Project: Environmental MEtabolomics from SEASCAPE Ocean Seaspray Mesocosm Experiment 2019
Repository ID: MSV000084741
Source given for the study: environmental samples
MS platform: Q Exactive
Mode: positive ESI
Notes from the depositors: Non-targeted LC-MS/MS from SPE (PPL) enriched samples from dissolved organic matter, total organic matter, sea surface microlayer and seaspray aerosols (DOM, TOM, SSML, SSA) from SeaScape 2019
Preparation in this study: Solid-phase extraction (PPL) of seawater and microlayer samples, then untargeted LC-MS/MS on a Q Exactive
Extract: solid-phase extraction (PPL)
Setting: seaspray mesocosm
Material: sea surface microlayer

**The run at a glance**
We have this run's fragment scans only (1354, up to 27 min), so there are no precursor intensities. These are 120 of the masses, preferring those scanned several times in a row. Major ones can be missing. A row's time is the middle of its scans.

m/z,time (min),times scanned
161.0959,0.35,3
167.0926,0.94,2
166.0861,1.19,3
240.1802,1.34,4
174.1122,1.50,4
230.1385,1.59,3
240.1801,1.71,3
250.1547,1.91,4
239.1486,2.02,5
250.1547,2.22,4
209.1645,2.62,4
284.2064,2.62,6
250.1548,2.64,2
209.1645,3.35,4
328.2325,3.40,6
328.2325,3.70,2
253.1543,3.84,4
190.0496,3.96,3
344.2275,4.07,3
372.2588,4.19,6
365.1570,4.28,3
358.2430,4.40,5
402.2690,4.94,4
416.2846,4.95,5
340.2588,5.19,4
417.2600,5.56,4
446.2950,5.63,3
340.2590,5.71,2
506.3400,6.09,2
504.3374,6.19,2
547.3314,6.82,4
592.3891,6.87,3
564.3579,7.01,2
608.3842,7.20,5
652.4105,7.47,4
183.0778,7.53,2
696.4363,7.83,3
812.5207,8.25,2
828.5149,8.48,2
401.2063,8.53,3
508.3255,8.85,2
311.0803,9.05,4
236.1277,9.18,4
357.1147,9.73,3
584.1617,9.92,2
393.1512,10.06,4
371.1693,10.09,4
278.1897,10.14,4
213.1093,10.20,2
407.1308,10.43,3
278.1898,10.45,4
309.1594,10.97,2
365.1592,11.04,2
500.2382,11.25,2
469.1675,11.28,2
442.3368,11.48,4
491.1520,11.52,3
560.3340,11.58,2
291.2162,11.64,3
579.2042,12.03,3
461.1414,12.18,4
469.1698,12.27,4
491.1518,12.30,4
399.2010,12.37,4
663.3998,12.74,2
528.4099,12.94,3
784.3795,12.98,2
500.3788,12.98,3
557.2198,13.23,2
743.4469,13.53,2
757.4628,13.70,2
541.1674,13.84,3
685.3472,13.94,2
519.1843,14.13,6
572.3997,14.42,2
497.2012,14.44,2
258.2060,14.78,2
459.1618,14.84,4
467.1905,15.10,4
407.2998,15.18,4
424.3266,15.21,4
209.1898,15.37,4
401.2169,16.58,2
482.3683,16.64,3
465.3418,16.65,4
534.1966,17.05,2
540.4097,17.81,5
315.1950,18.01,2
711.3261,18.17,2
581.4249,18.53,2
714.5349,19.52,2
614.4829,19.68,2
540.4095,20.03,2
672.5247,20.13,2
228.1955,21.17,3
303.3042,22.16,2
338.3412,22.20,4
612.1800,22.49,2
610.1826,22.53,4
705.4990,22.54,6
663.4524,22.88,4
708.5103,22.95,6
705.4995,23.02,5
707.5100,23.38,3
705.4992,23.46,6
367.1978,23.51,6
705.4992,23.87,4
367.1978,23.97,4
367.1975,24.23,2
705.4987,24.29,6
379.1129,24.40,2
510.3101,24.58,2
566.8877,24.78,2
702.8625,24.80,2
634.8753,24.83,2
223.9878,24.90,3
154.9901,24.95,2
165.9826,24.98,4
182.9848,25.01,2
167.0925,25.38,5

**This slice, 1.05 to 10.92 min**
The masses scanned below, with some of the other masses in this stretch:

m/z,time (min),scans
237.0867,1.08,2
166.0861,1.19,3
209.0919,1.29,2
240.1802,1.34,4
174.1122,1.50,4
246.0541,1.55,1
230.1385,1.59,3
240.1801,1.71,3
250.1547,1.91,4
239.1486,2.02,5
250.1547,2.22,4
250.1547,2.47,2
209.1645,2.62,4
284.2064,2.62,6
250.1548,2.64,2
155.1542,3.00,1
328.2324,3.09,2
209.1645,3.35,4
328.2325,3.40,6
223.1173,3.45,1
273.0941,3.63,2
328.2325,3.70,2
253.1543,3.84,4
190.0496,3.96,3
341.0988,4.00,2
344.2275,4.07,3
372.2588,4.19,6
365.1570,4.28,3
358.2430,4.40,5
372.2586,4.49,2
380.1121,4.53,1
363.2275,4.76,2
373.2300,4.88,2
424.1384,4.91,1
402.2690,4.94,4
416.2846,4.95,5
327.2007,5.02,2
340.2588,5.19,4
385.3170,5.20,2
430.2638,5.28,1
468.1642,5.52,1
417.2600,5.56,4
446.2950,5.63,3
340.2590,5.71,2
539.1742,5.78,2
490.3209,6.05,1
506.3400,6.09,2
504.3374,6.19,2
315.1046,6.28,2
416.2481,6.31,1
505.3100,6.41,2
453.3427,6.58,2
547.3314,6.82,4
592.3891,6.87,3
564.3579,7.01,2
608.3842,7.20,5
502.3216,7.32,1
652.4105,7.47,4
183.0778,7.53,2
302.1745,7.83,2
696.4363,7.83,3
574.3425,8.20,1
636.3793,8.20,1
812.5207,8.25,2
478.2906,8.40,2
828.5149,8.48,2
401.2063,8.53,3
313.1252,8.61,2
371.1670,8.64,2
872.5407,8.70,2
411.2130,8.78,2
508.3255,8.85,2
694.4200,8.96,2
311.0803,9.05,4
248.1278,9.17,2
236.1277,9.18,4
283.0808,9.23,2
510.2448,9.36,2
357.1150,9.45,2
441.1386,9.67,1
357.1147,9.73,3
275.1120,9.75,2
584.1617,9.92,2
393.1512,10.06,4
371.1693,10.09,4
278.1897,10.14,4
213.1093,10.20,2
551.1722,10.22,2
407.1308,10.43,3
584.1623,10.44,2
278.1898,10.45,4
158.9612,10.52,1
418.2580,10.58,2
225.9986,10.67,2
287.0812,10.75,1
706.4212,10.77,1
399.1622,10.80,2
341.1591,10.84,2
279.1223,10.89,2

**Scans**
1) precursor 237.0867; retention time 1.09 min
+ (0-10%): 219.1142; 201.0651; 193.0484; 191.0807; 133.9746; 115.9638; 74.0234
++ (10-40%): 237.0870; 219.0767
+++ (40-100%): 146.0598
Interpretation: The ion is C11H13N2O4+.
Candidates for C11H12N2O4 [M+H]+, with the chance of each: 0.34 3-(3-hydroxy-2-oxo-2,3-dihydro-1H-indol-3-yl)-alanine, NC(CC1(O)C(=O)Nc2ccccc21)C(=O)O; 0.06 O=C(O)C(Cc1c[nH]c2ccc(O)cc12)NO; 0.04 Formylkynurenine, NC(CC(=O)c1ccccc1NC=O)C(=O)O; 0.56 something else
Peaks: 146.0598 C9H8NO+ (loss of C2H5NO3); 219.0767 C11H11N2O3+ (loss of H2O); 237.0870 precursor

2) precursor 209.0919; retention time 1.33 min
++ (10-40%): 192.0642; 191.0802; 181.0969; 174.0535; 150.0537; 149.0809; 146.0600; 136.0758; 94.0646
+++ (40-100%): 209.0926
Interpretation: The ion is C10H13N2O3+.
Candidates for C10H12N2O3 [M+H]+, with the chance of each: 0.26 Kynurenine, Nc1ccccc1C(=O)CC(N)C(=O)O; 0.74 something else
Peaks: 94.0646 C6H8N+; 136.0758 C8H10NO+ (loss of C2H3NO2); 146.0600 C9H8NO+ (loss of CH5NO2); 150.0537 C8H8NO2+ (loss of C2H5NO); 174.0535 C10H8NO2+ (loss of H2O + NH3); 181.0969 C9H13N2O2+ (loss of CO); 191.0802 C10H11N2O2+ (loss of H2O); 192.0642 C10H10NO3+ (loss of NH3); 209.0926 precursor

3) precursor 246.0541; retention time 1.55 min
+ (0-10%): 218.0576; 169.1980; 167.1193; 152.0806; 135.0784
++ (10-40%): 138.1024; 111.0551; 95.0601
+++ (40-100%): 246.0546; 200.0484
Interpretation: C8H12N3O4S+ fits the precursor's mass; [M+H]+ of C8H11N3O4S. Structure not assigned.
Peaks: 95.0601 C5H7N2+; 111.0551 C5H7N2O+; 138.1024 C7H12N3+; 152.0806 C7H10N3O+ (loss of CH2O3S); 200.0484 C7H10N3O2S+ (loss of CH2O2); 246.0546 precursor

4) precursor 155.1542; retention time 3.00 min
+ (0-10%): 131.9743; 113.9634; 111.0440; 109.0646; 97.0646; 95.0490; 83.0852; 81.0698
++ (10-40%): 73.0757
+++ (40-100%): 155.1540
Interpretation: The ion is C9H19N2+.
Peaks: 73.0757 C3H9N2+ (loss of C6H10); 81.0698 C6H9+ (loss of C3H10N2); 83.0852 C6H11+ (loss of C3H8N2); 155.1540 precursor

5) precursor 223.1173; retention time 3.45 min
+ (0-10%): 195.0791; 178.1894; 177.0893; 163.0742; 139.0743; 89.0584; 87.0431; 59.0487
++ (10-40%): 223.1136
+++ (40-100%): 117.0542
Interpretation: Ion C9H19O6+, likely [M+H]+ of C9H18O6; structure open. Likely class: Carboxylic acids and derivatives.
Candidates for C9H18O6 [M+H]+, with the chance of each: 0.18 2-[2-(2-hydroxyethoxy)ethoxy]ethyl 2-methoxyacetate, COCC(=O)OCCOCCOCCO; 0.11 methyl 2-[2-[2-(2-hydroxyethoxy)ethoxy]ethoxy]acetate, COC(=O)COCCOCCOCCO; 0.71 something else
Peaks: 59.0487 C3H7O+; 87.0431 C4H7O2+; 117.0542 C5H9O3+

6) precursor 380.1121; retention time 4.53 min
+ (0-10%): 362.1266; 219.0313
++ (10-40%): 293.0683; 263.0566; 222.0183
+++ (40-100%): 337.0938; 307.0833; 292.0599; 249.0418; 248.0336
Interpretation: The ion is best explained as C21H18NO6+.
Peaks: 263.0566 C16H9NO3+•; 292.0599 C17H10NO4+ (loss of C4H8O2); 293.0683 C17H11NO4+•; 307.0833 C18H13NO4+•; 337.0938 C19H15NO5+•

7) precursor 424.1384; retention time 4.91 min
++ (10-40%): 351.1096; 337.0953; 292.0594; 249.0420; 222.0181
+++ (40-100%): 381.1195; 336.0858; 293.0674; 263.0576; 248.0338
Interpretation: Candidate ion formulas, none certain: C23H22NO7+, score 0.87. Under C23H22NO7+: fragments: 336.0858 C19H14NO5+, 292.0594 C17H10NO4+.

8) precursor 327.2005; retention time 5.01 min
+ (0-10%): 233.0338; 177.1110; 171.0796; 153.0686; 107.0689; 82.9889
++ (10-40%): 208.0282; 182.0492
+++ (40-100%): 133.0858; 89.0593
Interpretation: Likely heptaethylene glycol, OCCOCCOCCOCCOCCOCCOCCO (C14H30O8, [M+H]+).
Candidates for C14H30O8 [M+H]+, with the chance of each: 0.90 heptaethylene glycol, OCCOCCOCCOCCOCCOCCOCCO; 0.10 something else
Peaks: 89.0593 C4H9O2+ from *CCOCCO; 133.0858 C6H13O3+ from *CCOCCOCCO; 153.0686 C12H9+; 171.0796 C12H11O+; 177.1110 C8H17O4+ from *CCOCCOCCOCCO

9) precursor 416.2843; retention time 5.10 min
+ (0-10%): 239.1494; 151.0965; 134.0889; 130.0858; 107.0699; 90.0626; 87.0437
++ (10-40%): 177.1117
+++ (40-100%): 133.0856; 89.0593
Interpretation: Ion C18H42NO9+, likely [M+NH4]+ of C18H38O9; structure open.
Candidates for C18H38O9 [M+NH4]+, with the chance of each: 0.41 3,6,9,12,15,18,21,24-octaoxahexacosan-1-ol, CCOCCOCCOCCOCCOCCOCCOCCOCCO; 0.59 something else
Peaks: 87.0437 C4H7O2+; 89.0593 C4H9O2+; 107.0699 C4H11O3+; 133.0856 C6H13O3+; 177.1117 C8H17O4+

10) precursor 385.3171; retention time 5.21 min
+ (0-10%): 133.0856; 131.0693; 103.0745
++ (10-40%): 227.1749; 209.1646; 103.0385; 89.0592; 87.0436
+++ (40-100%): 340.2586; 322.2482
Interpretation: Losses from the precursor: C2H7N to 340.2586. Low-mass fragments fit 133.0856 C6H13O3+, 103.0385 C4H7O3+, 89.0592 C4H9O2+, 87.0436 C4H7O2+. Candidate ion formulas, none certain: C20H41N4O3+, score 0.29.

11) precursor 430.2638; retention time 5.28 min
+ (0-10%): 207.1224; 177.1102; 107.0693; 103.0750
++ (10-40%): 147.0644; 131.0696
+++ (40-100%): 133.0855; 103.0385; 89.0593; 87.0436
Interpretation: [M+NH4]+ of C18H36O10; best candidate, uncertain: CCOC(=O)COCCOCCOCCOCCOCCOCCOCCO. Likely class: Carboxylic acids and derivatives.
Candidates for C18H36O10 [M+NH4]+, with the chance of each: 0.69 CCOC(=O)COCCOCCOCCOCCOCCOCCOCCO; 0.05 COC(=O)CCOCCOCCOCCOCCOCCOCCOCCO; 0.26 something else
Peaks: 87.0436 C4H7O2+; 89.0593 C4H9O2+; 103.0385 C4H7O3+; 103.0750 C5H11O2+; 107.0693 C4H11O3+; 131.0696 C6H11O3+; 133.0855 C6H13O3+; 147.0644 C6H11O4+; 207.1224 C9H19O5+

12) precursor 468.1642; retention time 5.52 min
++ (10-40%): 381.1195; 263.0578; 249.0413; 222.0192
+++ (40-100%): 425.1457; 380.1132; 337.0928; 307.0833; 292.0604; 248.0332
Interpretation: Candidate ion formulas, none certain: C17H30N3O10S+, score 0.16.

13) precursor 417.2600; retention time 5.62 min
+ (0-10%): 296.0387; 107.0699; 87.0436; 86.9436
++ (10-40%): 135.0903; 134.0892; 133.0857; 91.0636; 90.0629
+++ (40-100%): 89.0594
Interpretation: Low-mass fragments fit 133.0857 C6H13O3+, 107.0699 C4H11O3+, 89.0594 C4H9O2+, 87.0436 C4H7O2+.

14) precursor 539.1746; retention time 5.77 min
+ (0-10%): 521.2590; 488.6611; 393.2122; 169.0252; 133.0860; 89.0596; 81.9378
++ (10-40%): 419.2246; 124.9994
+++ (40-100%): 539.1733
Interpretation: Low-mass fragments fit 133.0860 C6H13O3+, 89.0596 C4H9O2+.

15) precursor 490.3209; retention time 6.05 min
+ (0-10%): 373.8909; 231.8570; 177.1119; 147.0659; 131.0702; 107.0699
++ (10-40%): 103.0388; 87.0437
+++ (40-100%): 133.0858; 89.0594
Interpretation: Ion C21H48NO11+, likely [M+NH4]+ of C21H44O11; structure open.
Peaks: 87.0437 C4H7O2+; 89.0594 C4H9O2+; 103.0388 C4H7O3+; 107.0699 C4H11O3+; 131.0702 C6H11O3+; 133.0858 C6H13O3+; 177.1119 C8H17O4+

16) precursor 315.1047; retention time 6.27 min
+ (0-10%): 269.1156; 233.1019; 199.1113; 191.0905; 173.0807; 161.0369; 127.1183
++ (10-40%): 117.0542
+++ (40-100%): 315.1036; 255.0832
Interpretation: Ion C12H20NaO8+, likely [M+Na]+ of C12H20O8; structure open.
Candidates for C12H20O8 [M+Na]+, with the chance of each: 0.33 [3-(2,3-diacetyloxypropoxy)-2-hydroxypropyl] acetate, CC(=O)OCC(O)COCC(COC(C)=O)OC(C)=O; 0.16 CC(=O)OCC(COCC(CO)OC(C)=O)OC(C)=O; 0.09 [2-(2,3-diacetyloxypropoxy)-3-hydroxypropyl] acetate, CC(=O)OCC(CO)OCC(COC(C)=O)OC(C)=O; 0.03 [3-acetyloxy-2-(2-acetyloxy-1-methoxyethoxy)propyl] acetate, COC(COC(C)=O)OC(COC(C)=O)COC(C)=O; 0.39 something else
Peaks: 117.0542 C5H9O3+; 173.0807 C8H13O4+; 191.0905 C8H15O5+; 233.1019 C10H17O6+ (loss of C2H3NaO2); 255.0832 C10H16NaO6+ (loss of C2H4O2); 315.1036 precursor

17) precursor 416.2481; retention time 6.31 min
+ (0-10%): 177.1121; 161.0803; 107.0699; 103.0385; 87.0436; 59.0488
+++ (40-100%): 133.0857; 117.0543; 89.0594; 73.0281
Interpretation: Ion C17H38NO10+, likely [M+NH4]+ of C17H34O10; structure open.
Candidates for C17H34O10 [M+NH4]+, with the chance of each: 0.21 COC(=O)COCCOCCOCCOCCOCCOCCOCCO; 0.10 O=COCCOCCOCCOCCOCCOCCOCCOCCO (in silico); 0.05 O=C(O)CCOCCOCCOCCOCCOCCOCCOCCO; 0.64 something else
Peaks: 59.0488 C3H7O+; 73.0281 C3H5O2+; 87.0436 C4H7O2+; 89.0594 C4H9O2+; 107.0699 C4H11O3+; 117.0543 C5H9O3+; 133.0857 C6H13O3+; 161.0803 C7H13O4+; 177.1121 C8H17O4+

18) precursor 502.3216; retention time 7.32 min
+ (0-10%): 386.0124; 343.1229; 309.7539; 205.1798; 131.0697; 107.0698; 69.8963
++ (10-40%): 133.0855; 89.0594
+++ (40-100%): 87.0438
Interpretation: Ion C22H48NO11+, likely [M+NH4]+ of C22H44O11; structure open.
Candidates, with the chance of each: 0.42 CCOCCOCCOCCOCCOCCOCCOCCOCCOCCOC(C)=O as [M+NH4]+; 0.20 NCCOCCOCCOCCOCCOCCOCCOCCOCCOCCOCCO as [M+H]+; 0.04 CC(C)(C)OC(=O)COCCOCCOCCOCCOCCOCCOCCOCCO as [M+NH4]+; 0.04 C=COCCOCCOCCOCCOCCOCCOCCOCCOCCOCCO as [M+NH4]+; 0.30 something else
Peaks: 87.0438 C4H7O2+; 89.0594 C4H9O2+; 131.0697 C6H11O3+; 133.0855 C6H13O3+

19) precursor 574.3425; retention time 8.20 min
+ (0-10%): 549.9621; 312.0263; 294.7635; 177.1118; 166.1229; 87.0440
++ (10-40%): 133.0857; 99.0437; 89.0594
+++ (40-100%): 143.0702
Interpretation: Ion C25H52NO13+, likely [M+NH4]+ of C25H48O13; structure open.
Candidates for C25H48O13 [M+NH4]+, with the chance of each: 0.20 C=CC(=O)OCCOCCOCCOCCOCCOCCOCCOCCOCCOCCOCCO; 0.13 CC(=O)CCC(=O)OCCOCCOCCOCCOCCOCCOCCOCCOCCOCCO (in silico); 0.67 something else
Peaks: 89.0594 C4H9O2+; 99.0437 C5H7O2+; 133.0857 C6H13O3+; 143.0702 C7H11O3+

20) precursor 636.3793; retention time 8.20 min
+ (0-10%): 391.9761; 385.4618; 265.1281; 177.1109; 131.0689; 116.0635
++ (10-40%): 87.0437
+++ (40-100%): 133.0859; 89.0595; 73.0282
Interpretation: Ion C27H58NO15+, likely [M+NH4]+ of C27H54O15; structure open. Likely class: Carboxylic acids and derivatives.
Candidates for C27H54O15 [M+NH4]+, with the chance of each: 0.16 O=C(O)CCOCCOCCOCCOCCOCCOCCOCCOCCOCCOCCOCCOCCO; 0.11 O=COCCOCCOCCOCCOCCOCCOCCOCCOCCOCCOCCOCCOCCO (in silico); 0.07 COC(=O)COCCOCCOCCOCCOCCOCCOCCOCCOCCOCCOCCOCCO; 0.66 something else
Peaks: 73.0282 C3H5O2+; 87.0437 C4H7O2+; 89.0595 C4H9O2+; 133.0859 C6H13O3+; 177.1109 C8H17O4+; 265.1281 C11H21O7+

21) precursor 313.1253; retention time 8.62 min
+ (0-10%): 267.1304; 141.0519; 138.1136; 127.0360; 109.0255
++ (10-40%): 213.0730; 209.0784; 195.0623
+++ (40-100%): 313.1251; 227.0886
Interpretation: Ion C13H22NaO7+, likely [M+Na]+ of C13H22O7; structure open.
Candidates for C13H22O7 [M+Na]+, with the chance of each: 0.13 COC(=O)CC(C)OC(=O)CC(C)OC(=O)CC(C)O; 0.87 something else
Peaks: 127.0360 C4H8NaO3+; 141.0519 C5H10NaO3+; 195.0623 C8H12NaO4+; 209.0784 C9H14NaO4+; 213.0730 C8H14NaO5+; 227.0886 C9H16NaO5+ (loss of C4H6O2); 313.1251 precursor

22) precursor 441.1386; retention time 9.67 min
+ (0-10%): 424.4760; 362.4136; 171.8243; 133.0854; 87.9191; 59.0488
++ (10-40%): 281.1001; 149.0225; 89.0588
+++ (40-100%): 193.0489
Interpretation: Ion formula probably C20H25O11+.
Peaks: 59.0488 C3H7O+; 89.0588 C4H9O2+; 149.0225 C8H5O3+; 193.0489 C10H9O4+

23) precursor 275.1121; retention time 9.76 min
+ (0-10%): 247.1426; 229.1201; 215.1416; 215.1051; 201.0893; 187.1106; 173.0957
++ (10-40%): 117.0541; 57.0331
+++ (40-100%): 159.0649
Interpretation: Ion formula probably C12H19O7+.
Candidates for C12H18O7 [M+H]+, with the chance of each: 0.09 2,3-diacetyloxypropyl 4-oxopentanoate, CC(=O)CCC(=O)OCC(COC(C)=O)OC(C)=O; 0.08 CC(=O)CCC(=O)OC(COC(C)=O)COC(C)=O (in silico); 0.83 something else
Peaks: 57.0331 C3H5O+; 117.0541 C5H9O3+; 159.0649 C7H11O4+

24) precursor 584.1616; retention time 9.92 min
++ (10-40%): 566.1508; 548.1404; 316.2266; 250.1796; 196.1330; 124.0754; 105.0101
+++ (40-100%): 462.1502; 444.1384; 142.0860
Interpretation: Losses from the precursor: H2O to 566.1508, 2 H2O to 548.1404. Low-mass fragments fit 142.0860 C7H12NO2+, 124.0754 C7H10NO+.

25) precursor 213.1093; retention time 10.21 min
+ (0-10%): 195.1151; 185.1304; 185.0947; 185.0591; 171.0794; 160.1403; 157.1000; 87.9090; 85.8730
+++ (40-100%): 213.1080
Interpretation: The ion is C9H18NaO4+. This ion alone may not settle the call.

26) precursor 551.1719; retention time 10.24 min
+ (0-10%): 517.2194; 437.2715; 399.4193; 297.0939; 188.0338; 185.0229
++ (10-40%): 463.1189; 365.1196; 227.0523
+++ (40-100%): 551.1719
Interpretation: Ion C24H32NaO13+, likely [M+Na]+ of C24H32O13; structure open. A better scan would help confirm this.
Peaks: 227.0523 C8H12NaO6+; 297.0939 C12H18NaO7+; 365.1196 C16H22NaO8+; 463.1189 C20H24NaO11+ (loss of C4H8O2); 551.1719 precursor

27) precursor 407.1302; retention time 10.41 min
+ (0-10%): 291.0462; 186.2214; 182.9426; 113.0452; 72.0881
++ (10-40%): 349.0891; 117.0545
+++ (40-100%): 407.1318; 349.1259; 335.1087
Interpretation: Ion formula probably C18H24NaO9+. A better scan would help confirm this.
Peaks: 117.0545 C5H9O3+; 291.0462 C12H12NaO7+; 335.1087 C15H20NaO7+ (loss of C3H4O2); 349.0891 C15H18NaO8+ (loss of C3H6O); 349.1259 C16H22NaO7+ (loss of C2H2O2); 407.1318 precursor

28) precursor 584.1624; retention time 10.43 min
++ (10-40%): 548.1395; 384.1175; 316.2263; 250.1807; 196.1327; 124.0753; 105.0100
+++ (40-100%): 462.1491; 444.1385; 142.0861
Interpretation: Losses from the precursor: 2 H2O to 548.1395. Low-mass fragments fit 142.0861 C7H12NO2+, 124.0753 C7H10NO+.

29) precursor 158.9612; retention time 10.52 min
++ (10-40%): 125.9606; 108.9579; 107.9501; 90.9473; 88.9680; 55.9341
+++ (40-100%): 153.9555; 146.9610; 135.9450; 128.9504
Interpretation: Likely inorganic or metal-containing ion.

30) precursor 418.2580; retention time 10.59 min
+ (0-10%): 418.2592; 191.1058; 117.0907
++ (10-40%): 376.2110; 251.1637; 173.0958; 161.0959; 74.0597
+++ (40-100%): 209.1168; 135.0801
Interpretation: The ion is C24H36NO5+.
Peaks: 74.0597 C3H8NO+; 117.0907 C6H13O2+; 135.0801 C9H11O+; 161.0959 C11H13O+; 173.0958 C12H13O+; 191.1058 C12H15O2+; 209.1168 C12H17O3+; 251.1637 C15H23O3+; 376.2110 C21H30NO5+ (loss of C3H6); 418.2592 precursor

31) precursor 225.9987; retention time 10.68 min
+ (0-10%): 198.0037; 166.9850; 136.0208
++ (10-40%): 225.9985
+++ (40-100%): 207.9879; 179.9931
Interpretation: Likely 2-(1,3-benzothiazol-2-ylsulfanyl)acetic acid, O=C(O)CSc1nc2ccccc2s1 (C9H7NO2S2, [M+H]+). Likely class: Benzothiazoles.
Candidates for C9H7NO2S2 [M+H]+, with the chance of each: 0.79 2-(1,3-benzothiazol-2-ylsulfanyl)acetic acid, O=C(O)CSc1nc2ccccc2s1; 0.21 something else
Peaks: 179.9931 C8H6NS2+ (loss of CH2O2); 198.0037 C8H8NOS2+ (loss of CO); 207.9879 C9H6NOS2+ (loss of H2O); 225.9985 precursor

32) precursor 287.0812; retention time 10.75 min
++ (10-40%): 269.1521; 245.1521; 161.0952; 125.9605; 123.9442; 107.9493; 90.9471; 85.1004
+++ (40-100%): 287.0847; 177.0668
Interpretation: Low-mass fragments fit 161.0952 C11H13O+.

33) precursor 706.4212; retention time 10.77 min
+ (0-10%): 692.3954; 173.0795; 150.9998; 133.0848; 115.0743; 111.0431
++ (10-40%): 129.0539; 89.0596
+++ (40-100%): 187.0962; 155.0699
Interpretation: Ion C31H64NO16+, likely [M+NH4]+ of C31H60O16; structure open.
Candidates for C31H60O16 [M+NH4]+, with the chance of each: 0.13 COC(=O)CCCCC(=O)OCCOCCOCCOCCOCCOCCOCCOCCOCCOCCOCCOCCO (in silico); 0.12 COCCOCCOCCOCCOCCOCCOCCOCCOCCOCCOCCOCCOC(=O)CCCCC(=O)O; 0.75 something else
Peaks: 89.0596 C4H9O2+; 111.0431 C6H7O2+; 115.0743 C6H11O2+; 129.0539 C6H9O3+; 133.0848 C6H13O3+; 155.0699 C8H11O3+; 173.0795 C8H13O4+; 187.0962 C9H15O4+

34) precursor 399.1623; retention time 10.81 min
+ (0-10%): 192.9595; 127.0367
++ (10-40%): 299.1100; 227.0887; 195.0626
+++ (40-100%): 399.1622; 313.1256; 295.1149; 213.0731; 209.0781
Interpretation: Ion C17H28NaO9+, likely [M+Na]+ of C17H28O9; structure open.
Candidates for C17H28O9 [M+Na]+, with the chance of each: 0.20 COC(=O)CC(C)OC(=O)CC(C)OC(=O)CC(C)OC(=O)CC(C)O (in silico); 0.80 something else
Peaks: 127.0367 C4H8NaO3+; 195.0626 C8H12NaO4+; 209.0781 C9H14NaO4+; 213.0731 C8H14NaO5+; 227.0887 C9H16NaO5+; 295.1149 C13H20NaO6+; 299.1100 C12H20NaO7+; 313.1256 C13H22NaO7+ (loss of C4H6O2); 399.1622 precursor

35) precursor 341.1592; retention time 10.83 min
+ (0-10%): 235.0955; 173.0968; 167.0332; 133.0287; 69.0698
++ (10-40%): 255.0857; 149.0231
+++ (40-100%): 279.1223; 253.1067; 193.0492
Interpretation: Ion C17H25O7+, likely [M+H]+ of C17H24O7; structure open.
Peaks: 149.0231 C8H5O3+; 167.0332 C8H7O4+; 193.0492 C10H9O4+; 253.1067 C13H17O5+ (loss of C4H8O2); 255.0857 C12H15O6+ (loss of C5H10O); 279.1223 C15H19O5+ (loss of C2H6O2)

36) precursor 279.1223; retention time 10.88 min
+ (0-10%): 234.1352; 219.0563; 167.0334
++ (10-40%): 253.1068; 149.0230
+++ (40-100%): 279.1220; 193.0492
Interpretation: The ion is C15H19O5+.
Peaks: 149.0230 C8H5O3+; 193.0492 C10H9O4+ (loss of C5H10O); 253.1068 C13H17O5+ (loss of C2H2); 279.1220 precursor

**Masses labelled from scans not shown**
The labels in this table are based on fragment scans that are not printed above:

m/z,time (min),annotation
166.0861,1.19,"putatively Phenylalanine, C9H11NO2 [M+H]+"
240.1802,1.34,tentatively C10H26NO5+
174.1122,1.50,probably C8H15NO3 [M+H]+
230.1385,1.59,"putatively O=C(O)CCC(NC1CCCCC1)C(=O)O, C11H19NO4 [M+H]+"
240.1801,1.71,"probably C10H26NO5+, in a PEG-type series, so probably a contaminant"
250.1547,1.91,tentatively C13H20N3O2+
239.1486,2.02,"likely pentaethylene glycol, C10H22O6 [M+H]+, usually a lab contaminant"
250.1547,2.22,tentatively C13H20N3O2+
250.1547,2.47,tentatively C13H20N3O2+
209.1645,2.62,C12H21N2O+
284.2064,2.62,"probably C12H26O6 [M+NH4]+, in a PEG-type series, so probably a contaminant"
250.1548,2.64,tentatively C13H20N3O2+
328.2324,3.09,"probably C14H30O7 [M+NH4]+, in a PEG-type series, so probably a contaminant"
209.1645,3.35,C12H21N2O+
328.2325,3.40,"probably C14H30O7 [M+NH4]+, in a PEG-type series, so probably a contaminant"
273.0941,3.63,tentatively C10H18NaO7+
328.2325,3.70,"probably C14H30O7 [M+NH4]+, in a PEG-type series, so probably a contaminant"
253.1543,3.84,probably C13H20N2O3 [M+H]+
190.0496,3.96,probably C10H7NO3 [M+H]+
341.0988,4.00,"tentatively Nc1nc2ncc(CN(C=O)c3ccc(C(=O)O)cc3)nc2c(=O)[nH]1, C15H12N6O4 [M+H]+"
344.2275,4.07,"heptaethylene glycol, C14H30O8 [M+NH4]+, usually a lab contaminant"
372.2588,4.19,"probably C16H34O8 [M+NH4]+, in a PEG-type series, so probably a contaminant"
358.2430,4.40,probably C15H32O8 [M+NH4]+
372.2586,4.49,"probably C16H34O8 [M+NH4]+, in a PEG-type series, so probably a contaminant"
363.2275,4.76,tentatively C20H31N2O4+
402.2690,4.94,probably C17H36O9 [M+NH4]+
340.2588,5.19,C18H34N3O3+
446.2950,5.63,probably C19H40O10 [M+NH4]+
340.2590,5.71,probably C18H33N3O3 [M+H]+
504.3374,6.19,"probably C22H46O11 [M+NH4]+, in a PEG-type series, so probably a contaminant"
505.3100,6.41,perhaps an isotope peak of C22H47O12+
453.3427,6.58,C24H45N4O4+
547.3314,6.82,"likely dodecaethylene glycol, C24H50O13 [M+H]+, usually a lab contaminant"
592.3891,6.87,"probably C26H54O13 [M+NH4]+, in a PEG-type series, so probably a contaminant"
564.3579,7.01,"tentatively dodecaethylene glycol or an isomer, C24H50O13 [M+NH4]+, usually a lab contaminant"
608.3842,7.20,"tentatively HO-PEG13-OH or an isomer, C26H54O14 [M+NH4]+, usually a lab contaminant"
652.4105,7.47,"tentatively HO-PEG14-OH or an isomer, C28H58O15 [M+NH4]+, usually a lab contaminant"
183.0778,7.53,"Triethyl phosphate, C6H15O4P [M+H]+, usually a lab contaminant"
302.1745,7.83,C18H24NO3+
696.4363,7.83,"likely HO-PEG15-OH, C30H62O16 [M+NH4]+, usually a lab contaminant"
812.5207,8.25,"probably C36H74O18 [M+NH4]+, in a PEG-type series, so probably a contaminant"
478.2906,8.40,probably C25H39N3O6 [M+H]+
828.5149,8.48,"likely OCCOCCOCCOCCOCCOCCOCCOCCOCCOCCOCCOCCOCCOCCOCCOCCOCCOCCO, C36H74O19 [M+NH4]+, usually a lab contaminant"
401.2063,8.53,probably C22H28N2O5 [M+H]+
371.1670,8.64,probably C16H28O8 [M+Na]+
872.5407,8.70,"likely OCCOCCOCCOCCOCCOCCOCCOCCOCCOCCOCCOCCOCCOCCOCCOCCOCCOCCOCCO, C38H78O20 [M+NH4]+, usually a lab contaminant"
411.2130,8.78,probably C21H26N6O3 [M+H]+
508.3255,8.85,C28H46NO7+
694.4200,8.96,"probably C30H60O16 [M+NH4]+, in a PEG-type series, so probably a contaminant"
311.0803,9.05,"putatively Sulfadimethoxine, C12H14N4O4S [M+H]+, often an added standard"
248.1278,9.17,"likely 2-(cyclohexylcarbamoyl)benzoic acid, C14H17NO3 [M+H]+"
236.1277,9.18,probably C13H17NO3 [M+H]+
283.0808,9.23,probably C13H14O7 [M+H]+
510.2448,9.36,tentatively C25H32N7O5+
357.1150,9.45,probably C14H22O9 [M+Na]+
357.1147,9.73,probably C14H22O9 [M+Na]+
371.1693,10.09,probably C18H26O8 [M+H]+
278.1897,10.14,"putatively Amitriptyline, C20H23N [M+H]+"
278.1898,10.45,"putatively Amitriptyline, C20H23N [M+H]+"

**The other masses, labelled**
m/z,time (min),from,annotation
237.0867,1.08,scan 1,C11H13N2O4+
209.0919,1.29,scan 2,C10H13N2O3+
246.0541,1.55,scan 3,probably C8H11N3O4S [M+H]+
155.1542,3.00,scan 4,C9H19N2+
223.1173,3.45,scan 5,probably C9H18O6 [M+H]+
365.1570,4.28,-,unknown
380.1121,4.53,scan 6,C21H18NO6+
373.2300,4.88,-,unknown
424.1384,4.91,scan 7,unknown
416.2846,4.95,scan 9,"probably C18H38O9 [M+NH4]+, in a PEG-type series, so probably a contaminant"
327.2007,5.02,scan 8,"likely heptaethylene glycol, C14H30O8 [M+H]+, usually a lab contaminant"
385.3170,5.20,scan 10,unknown
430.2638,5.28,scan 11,"tentatively CCOC(=O)COCCOCCOCCOCCOCCOCCOCCO, C18H36O10 [M+NH4]+, usually a lab contaminant"
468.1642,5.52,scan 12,unknown
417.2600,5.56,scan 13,unknown
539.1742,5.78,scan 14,unknown
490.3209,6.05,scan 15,probably C21H44O11 [M+NH4]+
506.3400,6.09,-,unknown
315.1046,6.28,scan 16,probably C12H20O8 [M+Na]+
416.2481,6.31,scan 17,"probably C17H34O10 [M+NH4]+, in a PEG-type series, so probably a contaminant"
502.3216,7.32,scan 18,probably C22H44O11 [M+NH4]+
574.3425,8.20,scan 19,probably C25H48O13 [M+NH4]+
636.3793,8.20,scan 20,"probably C27H54O15 [M+NH4]+, in a PEG-type series, so probably a contaminant"
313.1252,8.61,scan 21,probably C13H22O7 [M+Na]+
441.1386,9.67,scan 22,tentatively C20H25O11+
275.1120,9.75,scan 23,tentatively C12H19O7+
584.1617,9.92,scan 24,unknown
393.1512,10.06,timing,probably [M+Na]+ of the molecule that gives 371.1693 (C18H26O8)
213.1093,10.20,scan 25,probably C9H18NaO4+
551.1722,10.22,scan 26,probably C24H32O13 [M+Na]+
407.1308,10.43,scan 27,tentatively C18H24NaO9+
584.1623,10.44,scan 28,unknown
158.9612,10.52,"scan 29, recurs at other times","probably an inorganic or metal-containing ion (perhaps background, or a peak's tail)"
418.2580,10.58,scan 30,C24H36NO5+
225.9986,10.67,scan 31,"likely 2-(1,3-benzothiazol-2-ylsulfanyl)acetic acid, C9H7NO2S2 [M+H]+, usually a lab contaminant"
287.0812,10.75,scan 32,unknown
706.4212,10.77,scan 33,probably C31H60O16 [M+NH4]+
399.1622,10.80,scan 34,probably C17H28O9 [M+Na]+
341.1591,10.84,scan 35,probably C17H24O7 [M+H]+
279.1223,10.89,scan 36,C15H19O5+

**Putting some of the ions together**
- At 10.09 min, 2 masses probably come from one molecule, C18H26O8: 371.1693 [M+H]+ and 393.1512 [M+Na]+.